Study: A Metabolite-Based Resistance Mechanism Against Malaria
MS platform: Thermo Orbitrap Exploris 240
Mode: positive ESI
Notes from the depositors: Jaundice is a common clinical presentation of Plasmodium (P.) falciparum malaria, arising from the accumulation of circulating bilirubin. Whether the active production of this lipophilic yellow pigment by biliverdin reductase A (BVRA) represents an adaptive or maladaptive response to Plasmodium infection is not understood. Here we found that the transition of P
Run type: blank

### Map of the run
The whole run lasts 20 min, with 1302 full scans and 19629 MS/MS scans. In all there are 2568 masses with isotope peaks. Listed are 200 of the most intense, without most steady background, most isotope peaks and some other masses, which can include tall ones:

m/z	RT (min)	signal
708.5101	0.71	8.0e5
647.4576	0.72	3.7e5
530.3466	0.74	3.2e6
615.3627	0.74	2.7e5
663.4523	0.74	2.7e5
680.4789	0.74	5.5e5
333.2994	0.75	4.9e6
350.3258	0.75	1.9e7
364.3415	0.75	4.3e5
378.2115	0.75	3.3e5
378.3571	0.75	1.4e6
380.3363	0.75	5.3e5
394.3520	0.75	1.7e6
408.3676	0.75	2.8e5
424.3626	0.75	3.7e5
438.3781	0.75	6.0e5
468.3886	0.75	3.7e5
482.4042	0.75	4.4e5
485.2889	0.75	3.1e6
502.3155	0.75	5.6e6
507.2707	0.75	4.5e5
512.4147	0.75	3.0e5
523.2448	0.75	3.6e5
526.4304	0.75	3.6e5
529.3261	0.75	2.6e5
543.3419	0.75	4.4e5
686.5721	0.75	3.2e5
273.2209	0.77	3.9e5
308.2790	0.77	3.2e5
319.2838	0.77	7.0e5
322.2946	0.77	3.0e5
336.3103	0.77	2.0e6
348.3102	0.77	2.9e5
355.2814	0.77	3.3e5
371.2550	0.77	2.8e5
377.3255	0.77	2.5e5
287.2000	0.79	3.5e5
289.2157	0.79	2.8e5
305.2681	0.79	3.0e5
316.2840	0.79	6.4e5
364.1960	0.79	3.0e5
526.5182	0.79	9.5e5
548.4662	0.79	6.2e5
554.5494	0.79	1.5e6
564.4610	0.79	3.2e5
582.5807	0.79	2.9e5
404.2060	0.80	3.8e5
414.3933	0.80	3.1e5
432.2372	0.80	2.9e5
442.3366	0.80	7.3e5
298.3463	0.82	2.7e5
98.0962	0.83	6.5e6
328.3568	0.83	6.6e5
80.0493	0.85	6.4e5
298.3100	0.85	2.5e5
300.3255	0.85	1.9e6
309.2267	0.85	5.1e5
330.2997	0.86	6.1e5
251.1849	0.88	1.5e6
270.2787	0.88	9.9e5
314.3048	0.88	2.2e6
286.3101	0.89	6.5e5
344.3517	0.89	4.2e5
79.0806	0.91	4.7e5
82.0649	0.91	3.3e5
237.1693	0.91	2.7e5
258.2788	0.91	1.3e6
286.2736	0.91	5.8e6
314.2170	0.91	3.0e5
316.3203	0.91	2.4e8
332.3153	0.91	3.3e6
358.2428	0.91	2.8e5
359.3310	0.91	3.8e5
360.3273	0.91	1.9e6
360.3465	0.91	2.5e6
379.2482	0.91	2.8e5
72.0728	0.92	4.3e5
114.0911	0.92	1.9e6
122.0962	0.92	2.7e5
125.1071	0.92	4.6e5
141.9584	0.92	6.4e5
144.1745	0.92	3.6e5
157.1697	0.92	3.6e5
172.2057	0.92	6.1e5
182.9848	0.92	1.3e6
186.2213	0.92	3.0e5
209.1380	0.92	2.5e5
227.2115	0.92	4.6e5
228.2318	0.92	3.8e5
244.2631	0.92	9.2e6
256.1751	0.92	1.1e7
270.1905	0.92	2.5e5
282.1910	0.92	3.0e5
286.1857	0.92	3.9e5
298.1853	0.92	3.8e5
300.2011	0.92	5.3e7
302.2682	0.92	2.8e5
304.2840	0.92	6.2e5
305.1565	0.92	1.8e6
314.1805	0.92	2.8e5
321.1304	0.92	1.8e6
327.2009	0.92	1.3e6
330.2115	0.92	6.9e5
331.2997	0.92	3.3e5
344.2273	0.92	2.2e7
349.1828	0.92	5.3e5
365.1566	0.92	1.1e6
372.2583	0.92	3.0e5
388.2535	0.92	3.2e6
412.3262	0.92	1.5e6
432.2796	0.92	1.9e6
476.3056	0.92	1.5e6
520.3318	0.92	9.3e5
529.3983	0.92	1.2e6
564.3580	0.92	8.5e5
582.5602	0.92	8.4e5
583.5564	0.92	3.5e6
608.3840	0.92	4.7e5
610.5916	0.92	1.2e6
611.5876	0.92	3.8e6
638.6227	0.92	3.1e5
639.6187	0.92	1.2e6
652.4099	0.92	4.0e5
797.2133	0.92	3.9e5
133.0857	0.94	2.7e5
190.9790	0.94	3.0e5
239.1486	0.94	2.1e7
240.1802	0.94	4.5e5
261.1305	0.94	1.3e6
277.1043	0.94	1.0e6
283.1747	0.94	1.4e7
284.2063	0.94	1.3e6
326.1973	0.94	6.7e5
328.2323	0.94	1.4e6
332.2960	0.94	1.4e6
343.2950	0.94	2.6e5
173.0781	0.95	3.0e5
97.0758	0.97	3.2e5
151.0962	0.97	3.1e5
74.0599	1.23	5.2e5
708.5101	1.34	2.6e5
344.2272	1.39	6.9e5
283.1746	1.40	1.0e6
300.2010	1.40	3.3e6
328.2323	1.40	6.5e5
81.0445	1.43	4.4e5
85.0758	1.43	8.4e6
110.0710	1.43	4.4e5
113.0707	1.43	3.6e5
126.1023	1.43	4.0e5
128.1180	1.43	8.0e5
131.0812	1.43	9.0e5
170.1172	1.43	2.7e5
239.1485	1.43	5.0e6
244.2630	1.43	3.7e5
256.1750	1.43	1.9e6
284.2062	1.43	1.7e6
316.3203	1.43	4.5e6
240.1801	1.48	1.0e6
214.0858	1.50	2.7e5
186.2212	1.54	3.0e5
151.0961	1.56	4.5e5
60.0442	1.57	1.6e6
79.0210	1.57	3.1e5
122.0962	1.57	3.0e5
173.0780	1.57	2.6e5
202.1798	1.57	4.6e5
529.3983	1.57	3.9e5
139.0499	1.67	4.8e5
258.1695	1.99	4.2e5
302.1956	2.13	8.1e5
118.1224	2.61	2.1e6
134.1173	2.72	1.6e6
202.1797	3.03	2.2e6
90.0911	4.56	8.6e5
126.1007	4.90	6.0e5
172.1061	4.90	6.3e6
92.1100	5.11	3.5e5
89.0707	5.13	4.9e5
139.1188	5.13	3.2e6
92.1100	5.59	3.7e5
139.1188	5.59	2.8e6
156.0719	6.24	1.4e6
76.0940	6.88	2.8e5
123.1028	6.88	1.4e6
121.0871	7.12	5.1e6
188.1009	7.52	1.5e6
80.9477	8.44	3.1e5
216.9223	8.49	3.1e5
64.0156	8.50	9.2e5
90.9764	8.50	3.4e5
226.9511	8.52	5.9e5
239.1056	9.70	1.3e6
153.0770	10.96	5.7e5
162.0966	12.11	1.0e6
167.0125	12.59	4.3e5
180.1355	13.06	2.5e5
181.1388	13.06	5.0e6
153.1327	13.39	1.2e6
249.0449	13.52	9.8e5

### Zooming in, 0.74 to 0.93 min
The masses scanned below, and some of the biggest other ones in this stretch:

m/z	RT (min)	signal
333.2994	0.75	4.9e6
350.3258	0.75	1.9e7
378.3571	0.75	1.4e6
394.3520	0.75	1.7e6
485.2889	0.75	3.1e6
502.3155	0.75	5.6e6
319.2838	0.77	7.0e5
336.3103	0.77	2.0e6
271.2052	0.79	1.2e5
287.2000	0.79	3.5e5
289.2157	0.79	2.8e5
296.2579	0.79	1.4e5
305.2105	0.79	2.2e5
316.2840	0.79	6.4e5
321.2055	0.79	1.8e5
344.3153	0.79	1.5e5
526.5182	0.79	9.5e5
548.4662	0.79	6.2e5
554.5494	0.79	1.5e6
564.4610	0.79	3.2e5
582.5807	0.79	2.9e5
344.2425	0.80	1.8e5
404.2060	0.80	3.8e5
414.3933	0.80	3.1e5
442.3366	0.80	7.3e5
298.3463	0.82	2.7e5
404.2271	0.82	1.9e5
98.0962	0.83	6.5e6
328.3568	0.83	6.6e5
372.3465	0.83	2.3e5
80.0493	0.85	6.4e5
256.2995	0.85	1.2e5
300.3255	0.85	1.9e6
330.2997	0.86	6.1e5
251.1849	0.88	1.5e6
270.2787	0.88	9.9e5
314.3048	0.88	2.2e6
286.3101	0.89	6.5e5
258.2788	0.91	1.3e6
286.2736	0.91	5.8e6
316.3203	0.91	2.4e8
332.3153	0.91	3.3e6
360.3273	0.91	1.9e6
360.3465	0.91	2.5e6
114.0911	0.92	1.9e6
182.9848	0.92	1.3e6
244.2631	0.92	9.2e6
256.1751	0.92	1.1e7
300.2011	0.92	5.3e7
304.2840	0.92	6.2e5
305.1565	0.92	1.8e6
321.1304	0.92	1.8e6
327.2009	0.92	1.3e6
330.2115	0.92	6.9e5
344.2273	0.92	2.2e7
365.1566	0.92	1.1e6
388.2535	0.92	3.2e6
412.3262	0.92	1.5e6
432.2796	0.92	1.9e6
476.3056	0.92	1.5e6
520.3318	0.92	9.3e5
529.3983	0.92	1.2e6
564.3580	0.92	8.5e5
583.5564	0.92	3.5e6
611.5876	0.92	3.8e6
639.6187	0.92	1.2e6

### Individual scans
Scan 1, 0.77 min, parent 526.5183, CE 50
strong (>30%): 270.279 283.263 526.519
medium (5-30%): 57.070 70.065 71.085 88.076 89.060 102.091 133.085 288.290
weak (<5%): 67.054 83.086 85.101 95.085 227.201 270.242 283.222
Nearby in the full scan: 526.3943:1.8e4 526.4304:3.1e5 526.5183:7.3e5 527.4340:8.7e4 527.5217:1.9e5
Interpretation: The ion is C33H68NO3+. Confidence 0.98.
Peak formulas, by exact mass: 526.519 precursor; 288.290 C17H38NO2+; 283.263 C18H35O2+; 270.279 C17H36NO+; 227.201 C14H27O2+; 71.085 C5H11+; 67.054 C5H7+; 57.070 C4H9+

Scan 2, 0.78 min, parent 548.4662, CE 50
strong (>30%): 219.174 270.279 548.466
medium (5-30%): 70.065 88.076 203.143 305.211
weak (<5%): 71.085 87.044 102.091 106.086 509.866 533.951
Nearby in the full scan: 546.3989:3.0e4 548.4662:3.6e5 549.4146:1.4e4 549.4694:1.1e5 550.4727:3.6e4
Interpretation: Level 4: C34H62NO4+.
Peak formulas, by exact mass: 548.466 precursor; 305.211 C19H29O3+; 270.279 C17H36NO+; 219.174 C15H23O+; 203.143 C14H19O+; 87.044 C4H7O2+

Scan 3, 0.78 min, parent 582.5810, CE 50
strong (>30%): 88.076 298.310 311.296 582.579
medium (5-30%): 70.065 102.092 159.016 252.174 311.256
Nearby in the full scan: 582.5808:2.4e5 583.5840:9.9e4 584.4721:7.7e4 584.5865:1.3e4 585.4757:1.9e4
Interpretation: The ion is C37H76NO3+. Confidence 0.98.
Peak formulas, by exact mass: 582.579 precursor; 298.310 C19H40NO+

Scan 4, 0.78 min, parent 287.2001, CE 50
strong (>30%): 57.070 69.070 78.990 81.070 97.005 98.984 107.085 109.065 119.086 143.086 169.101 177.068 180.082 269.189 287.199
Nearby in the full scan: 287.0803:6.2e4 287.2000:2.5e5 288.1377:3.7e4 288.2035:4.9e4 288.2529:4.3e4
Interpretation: Best ion formula, uncertain: C19H27O2+. Possibly formed in the source. Confidence 0.71.
Peak formulas, by exact mass: 287.199 precursor; 169.101 C13H13+ (loss of C6H14O2); 143.086 C11H11+ (loss of C8H16O2); 119.086 C9H11+ (loss of C10H16O2); 109.065 C7H9O+ (loss of C12H18O); 107.085 C8H11+ (loss of C11H16O2); 81.070 C6H9+; 69.070 C5H9+; 57.070 C4H9+

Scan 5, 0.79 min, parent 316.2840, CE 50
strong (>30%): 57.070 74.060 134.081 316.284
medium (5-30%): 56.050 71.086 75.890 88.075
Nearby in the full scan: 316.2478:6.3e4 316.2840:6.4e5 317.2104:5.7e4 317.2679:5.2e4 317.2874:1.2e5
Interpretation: The ion is C18H38NO3+. Confidence 0.99.
Peak formulas, by exact mass: 316.284 precursor; 134.081 C5H12NO3+ (loss of C13H26); 88.075 C4H10NO+; 74.060 C3H8NO+; 71.086 C5H11+; 57.070 C4H9+; 56.050 C3H6N+

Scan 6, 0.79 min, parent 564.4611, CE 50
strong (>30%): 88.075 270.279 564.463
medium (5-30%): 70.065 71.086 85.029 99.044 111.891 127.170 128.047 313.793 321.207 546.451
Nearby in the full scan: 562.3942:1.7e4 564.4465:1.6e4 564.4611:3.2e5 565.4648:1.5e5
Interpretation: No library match. Formula: undetermined. Losses from the precursor: H2O to 546.451.

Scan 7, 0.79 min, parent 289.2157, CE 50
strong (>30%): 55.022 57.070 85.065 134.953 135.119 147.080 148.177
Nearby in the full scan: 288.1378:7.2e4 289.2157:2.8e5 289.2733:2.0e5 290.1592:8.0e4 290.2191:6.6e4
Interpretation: Best ion formula, uncertain: C19H29O2+. Confidence 0.80. The spectrum may be mixed.
Peak formulas, by exact mass: 147.080 C10H11O+ (loss of C9H18O); 85.065 C5H9O+; 57.070 C4H9+

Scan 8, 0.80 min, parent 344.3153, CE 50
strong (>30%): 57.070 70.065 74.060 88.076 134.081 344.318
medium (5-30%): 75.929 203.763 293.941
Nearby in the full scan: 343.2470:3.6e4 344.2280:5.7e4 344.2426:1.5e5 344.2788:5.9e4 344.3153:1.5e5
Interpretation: The ion is C20H42NO3+. Confidence 0.98.
Peak formulas, by exact mass: 344.318 precursor; 134.081 C5H12NO3+; 88.076 C4H10NO+; 74.060 C3H8NO+; 70.065 C4H8N+; 57.070 C4H9+
Structure candidates for C20H41NO3 [M+H]+, most likely first: CCCCCCCCCCCCCCCCNC(C(=O)O)C(C)O (0.29); CCCCCCCCCCCCCCCCCNC(CO)C(=O)O (0.03); none of these (0.68)

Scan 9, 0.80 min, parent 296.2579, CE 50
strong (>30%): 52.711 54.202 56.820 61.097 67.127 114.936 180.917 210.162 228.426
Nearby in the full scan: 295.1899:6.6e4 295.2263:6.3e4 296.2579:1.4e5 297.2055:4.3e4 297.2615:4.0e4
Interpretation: Best ion formula, uncertain: C18H34NO2+. Much of the strong signal is not assigned to this ion.

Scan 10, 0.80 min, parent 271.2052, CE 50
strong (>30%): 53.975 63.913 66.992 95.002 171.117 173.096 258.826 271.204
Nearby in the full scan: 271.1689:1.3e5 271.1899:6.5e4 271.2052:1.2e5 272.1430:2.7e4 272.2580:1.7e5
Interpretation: Best ion formula, uncertain: C19H27O+. Another ion of the same compound would help confirm this. The spectrum may be mixed.

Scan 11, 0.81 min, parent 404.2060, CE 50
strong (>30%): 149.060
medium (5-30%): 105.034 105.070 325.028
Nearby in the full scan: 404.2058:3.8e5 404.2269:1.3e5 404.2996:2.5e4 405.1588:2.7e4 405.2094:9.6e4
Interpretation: The ion is C22H30NO6+. Confidence 0.94.
Peak formulas, by exact mass: 149.060 C9H9O2+; 105.070 C8H9+; 105.034 C7H5O+

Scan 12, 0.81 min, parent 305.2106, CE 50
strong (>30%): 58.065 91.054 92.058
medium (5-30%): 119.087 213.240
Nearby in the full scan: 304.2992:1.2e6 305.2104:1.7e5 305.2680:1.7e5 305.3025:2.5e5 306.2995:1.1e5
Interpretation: Best ion formula, uncertain: C19H29O3+. Another ion of the same compound would help confirm this. Confidence 0.69. The spectrum may be mixed.
Peak formulas, by exact mass: 91.054 C7H7+

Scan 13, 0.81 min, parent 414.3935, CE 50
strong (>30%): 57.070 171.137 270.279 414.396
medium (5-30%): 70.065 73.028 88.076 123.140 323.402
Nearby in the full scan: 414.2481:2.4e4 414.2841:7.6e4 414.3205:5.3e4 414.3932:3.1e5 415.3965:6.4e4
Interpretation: Best ion formula, uncertain: C25H52NO3+. Confidence 0.53.
Peak formulas, by exact mass: 414.396 precursor; 270.279 C17H36NO+ (loss of C8H16O2); 171.137 C10H19O2+; 88.076 C4H10NO+; 73.028 C3H5O2+; 70.065 C4H8N+; 57.070 C4H9+

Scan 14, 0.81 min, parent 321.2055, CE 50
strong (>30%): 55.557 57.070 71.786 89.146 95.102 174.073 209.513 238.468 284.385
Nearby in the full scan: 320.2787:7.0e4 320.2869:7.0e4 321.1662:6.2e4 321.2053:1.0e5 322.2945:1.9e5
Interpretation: Best ion formula, uncertain: C19H29O4+. Much of the strong signal is not assigned to this ion. The spectrum may be mixed.

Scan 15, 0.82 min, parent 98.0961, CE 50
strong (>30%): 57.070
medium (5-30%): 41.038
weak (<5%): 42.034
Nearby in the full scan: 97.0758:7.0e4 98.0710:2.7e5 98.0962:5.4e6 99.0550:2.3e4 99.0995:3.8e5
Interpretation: The ion is C6H12N+. Confidence 0.99.
Peak formulas, by exact mass: 57.070 C4H9+ (loss of C2H3N); 41.038 C3H5+ (loss of C3H7N)

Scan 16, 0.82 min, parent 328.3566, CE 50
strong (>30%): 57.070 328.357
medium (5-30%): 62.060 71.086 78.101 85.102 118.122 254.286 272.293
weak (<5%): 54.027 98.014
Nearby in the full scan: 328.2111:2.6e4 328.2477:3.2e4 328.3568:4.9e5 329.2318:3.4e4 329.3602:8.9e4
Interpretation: C21H46NO+; most likely C21H45NO as [M+H]+. No structure assigned. Confidence 0.94. Likely class: Organonitrogen compounds.
Peak formulas, by exact mass: 328.357 precursor; 118.122 C6H16NO+; 85.102 C6H13+; 71.086 C5H11+; 62.060 C2H8NO+; 57.070 C4H9+

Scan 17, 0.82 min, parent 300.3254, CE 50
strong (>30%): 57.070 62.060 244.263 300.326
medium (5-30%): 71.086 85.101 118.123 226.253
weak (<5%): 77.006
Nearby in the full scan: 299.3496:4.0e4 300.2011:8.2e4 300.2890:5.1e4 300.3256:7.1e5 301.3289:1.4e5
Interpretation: The ion is C19H42NO+. Confidence 1.00. Likely class: Organonitrogen compounds.
Peak formulas, by exact mass: 300.326 precursor; 244.263 C15H34NO+ (loss of C4H8); 226.253 C15H32N+ (loss of C4H10O); 118.123 C6H16NO+ (loss of C13H26); 85.101 C6H13+; 71.086 C5H11+; 62.060 C2H8NO+; 57.070 C4H9+

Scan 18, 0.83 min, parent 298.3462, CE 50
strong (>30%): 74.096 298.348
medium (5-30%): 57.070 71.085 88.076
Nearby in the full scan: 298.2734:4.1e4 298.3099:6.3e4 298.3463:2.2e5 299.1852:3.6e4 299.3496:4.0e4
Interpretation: The ion is C20H44N+. Confidence 1.00. Likely class: Organonitrogen compounds.
Peak formulas, by exact mass: 298.348 precursor; 74.096 C4H12N+; 71.085 C5H11+; 57.070 C4H9+

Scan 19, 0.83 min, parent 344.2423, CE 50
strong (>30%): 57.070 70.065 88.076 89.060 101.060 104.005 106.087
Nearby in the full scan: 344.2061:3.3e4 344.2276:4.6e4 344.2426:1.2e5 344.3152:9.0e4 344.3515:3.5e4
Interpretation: Best ion formula, uncertain: C18H34NO5+. This scan alone may not settle the call. Confidence 0.71. The spectrum may be mixed.
Peak formulas, by exact mass: 106.087 C4H12NO2+; 101.060 C5H9O2+; 88.076 C4H10NO+; 70.065 C4H8N+; 57.070 C4H9+

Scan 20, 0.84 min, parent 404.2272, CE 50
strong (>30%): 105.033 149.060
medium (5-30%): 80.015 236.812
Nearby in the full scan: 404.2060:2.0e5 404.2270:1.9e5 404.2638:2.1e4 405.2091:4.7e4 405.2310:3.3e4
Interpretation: Best ion formula, uncertain: C19H34NO8+. Confidence 0.89. The spectrum may be mixed.
Peak formulas, by exact mass: 149.060 C9H9O2+; 105.033 C7H5O+

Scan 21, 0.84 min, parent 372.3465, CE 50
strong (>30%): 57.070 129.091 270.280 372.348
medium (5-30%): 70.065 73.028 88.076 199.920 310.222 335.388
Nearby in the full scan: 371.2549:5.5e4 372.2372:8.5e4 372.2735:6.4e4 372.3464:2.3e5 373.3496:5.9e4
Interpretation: Best ion formula, uncertain: C22H46NO3+. Confidence 0.78.
Peak formulas, by exact mass: 372.348 precursor; 129.091 C7H13O2+; 88.076 C4H10NO+; 73.028 C3H5O2+; 70.065 C4H8N+; 57.070 C4H9+

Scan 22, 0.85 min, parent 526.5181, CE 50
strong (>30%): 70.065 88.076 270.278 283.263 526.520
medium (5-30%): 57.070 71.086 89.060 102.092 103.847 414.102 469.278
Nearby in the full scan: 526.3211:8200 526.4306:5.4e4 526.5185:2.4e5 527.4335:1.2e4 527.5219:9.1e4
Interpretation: The ion is C33H68NO3+. Confidence 0.98.
Peak formulas, by exact mass: 526.520 precursor; 283.263 C18H35O2+; 270.278 C17H36NO+; 71.086 C5H11+; 57.070 C4H9+

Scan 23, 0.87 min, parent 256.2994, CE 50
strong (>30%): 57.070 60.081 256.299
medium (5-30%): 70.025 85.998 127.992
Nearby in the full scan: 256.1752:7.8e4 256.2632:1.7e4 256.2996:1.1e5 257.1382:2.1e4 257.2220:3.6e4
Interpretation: The ion is C17H38N+. Confidence 1.00. Likely class: Organonitrogen compounds.
Peak formulas, by exact mass: 256.299 precursor; 60.081 C3H10N+ (loss of C14H28); 57.070 C4H9+ (loss of C13H29N)

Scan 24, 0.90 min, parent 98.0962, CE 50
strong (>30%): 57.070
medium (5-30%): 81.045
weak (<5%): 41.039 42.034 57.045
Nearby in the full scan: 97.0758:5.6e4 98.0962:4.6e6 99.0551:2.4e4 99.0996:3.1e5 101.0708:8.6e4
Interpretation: The ion is C6H12N+. Confidence 0.99.
Peak formulas, by exact mass: 57.070 C4H9+ (loss of C2H3N)

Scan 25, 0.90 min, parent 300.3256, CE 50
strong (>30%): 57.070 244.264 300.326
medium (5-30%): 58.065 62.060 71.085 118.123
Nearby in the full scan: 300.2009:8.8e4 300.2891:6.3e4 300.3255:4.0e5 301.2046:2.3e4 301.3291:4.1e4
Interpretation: The ion is C19H42NO+. Confidence 1.00.
Peak formulas, by exact mass: 300.326 precursor; 244.264 C15H34NO+ (loss of C4H8); 118.123 C6H16NO+ (loss of C13H26); 71.085 C5H11+; 62.060 C2H8NO+; 58.065 C3H8N+; 57.070 C4H9+

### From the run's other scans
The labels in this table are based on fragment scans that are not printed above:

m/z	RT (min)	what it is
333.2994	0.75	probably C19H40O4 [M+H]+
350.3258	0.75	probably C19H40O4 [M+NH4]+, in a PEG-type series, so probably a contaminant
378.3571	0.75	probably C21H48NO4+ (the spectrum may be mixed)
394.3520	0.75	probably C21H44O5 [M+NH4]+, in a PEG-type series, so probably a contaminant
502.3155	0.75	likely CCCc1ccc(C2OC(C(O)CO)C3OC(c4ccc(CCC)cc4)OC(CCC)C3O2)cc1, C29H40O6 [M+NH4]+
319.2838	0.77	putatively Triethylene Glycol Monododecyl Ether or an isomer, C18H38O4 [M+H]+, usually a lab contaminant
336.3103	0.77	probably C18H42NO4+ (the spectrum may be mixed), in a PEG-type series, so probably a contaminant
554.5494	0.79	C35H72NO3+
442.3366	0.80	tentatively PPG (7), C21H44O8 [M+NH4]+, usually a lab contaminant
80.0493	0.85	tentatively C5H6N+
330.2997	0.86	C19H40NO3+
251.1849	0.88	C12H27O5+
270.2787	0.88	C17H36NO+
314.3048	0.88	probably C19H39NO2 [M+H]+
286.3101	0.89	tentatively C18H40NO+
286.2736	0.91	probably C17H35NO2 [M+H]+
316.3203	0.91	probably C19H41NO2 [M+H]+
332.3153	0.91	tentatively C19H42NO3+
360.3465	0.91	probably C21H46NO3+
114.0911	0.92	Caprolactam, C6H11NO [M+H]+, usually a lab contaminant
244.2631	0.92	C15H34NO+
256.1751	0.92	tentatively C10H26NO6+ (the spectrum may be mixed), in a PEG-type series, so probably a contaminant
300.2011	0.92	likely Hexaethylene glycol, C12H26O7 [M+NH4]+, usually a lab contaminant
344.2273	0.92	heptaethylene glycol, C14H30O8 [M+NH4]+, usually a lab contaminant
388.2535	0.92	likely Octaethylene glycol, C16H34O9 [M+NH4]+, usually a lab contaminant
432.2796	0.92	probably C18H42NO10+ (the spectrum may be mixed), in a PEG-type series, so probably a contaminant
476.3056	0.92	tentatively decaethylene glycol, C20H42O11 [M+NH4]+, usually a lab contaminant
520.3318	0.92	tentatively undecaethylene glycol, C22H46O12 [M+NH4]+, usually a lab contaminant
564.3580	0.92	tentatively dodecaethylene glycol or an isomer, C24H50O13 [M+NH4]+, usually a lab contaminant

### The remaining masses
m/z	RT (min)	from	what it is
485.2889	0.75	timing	probably [M+H]+ of the molecule that gives 502.3155 (C29H40O6)
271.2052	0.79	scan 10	tentatively C19H27O+ (the spectrum may be mixed)
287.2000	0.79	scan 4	tentatively C19H27O2+
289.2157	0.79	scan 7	tentatively C19H29O2+ (the spectrum may be mixed)
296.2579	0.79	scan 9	tentatively C18H34NO2+ (the spectrum may be mixed)
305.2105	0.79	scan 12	tentatively C19H29O3+ (the spectrum may be mixed)
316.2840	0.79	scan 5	C18H38NO3+
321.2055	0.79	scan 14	tentatively C19H29O4+ (the spectrum may be mixed)
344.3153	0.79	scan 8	C20H42NO3+
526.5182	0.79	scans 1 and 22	C33H68NO3+
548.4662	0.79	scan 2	C34H62NO4+
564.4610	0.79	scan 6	unknown
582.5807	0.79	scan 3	C37H76NO3+
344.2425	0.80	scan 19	tentatively C18H34NO5+ (the spectrum may be mixed)
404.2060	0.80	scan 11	C22H30NO6+
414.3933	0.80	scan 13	tentatively C25H52NO3+
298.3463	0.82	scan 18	C20H44N+
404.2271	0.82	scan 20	tentatively C19H34NO8+ (the spectrum may be mixed), in a PEG-type series, so probably a contaminant
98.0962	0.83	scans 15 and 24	C6H12N+
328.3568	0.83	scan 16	probably C21H45NO [M+H]+
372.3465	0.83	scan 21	tentatively C22H46NO3+
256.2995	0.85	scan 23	C17H38N+
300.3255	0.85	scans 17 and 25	C19H42NO+
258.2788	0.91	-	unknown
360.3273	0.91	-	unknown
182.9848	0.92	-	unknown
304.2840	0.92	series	probably an ethoxylated polymer, one of a series 44.026 Da apart in neutral mass
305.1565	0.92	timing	probably [M+Na]+ of the molecule that gives 300.2011 (likely Hexaethylene glycol), usually a lab contaminant
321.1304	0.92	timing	probably [M+K]+ of the molecule that gives 300.2011 (likely Hexaethylene glycol), usually a lab contaminant
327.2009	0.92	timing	probably [M+H]+ of the molecule that gives 344.2273 (heptaethylene glycol), usually a lab contaminant
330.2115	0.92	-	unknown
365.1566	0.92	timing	probably [M+K]+ of the molecule that gives 344.2273 (heptaethylene glycol), usually a lab contaminant
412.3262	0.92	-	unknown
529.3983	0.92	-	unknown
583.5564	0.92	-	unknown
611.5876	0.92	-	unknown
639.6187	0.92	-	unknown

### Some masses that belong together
- At 0.75 min, 2 masses probably come from one molecule, likely CCCc1ccc(C2OC(C(O)CO)C3OC(c4ccc(CCC)cc4)OC(CCC)C3O2)cc1 (C29H40O6): 502.3155 [M+NH4]+ and 485.2889 [M+H]+.
- At 0.92 min, 3 masses probably come from one molecule, likely Hexaethylene glycol (C12H26O7), usually a lab contaminant: 300.2011 [M+NH4]+, 305.1565 [M+Na]+ and 321.1304 [M+K]+.
- At 0.92 min, 3 masses probably come from one molecule, heptaethylene glycol (C14H30O8), usually a lab contaminant: 344.2273 [M+NH4]+, 327.2009 [M+H]+ and 365.1566 [M+K]+.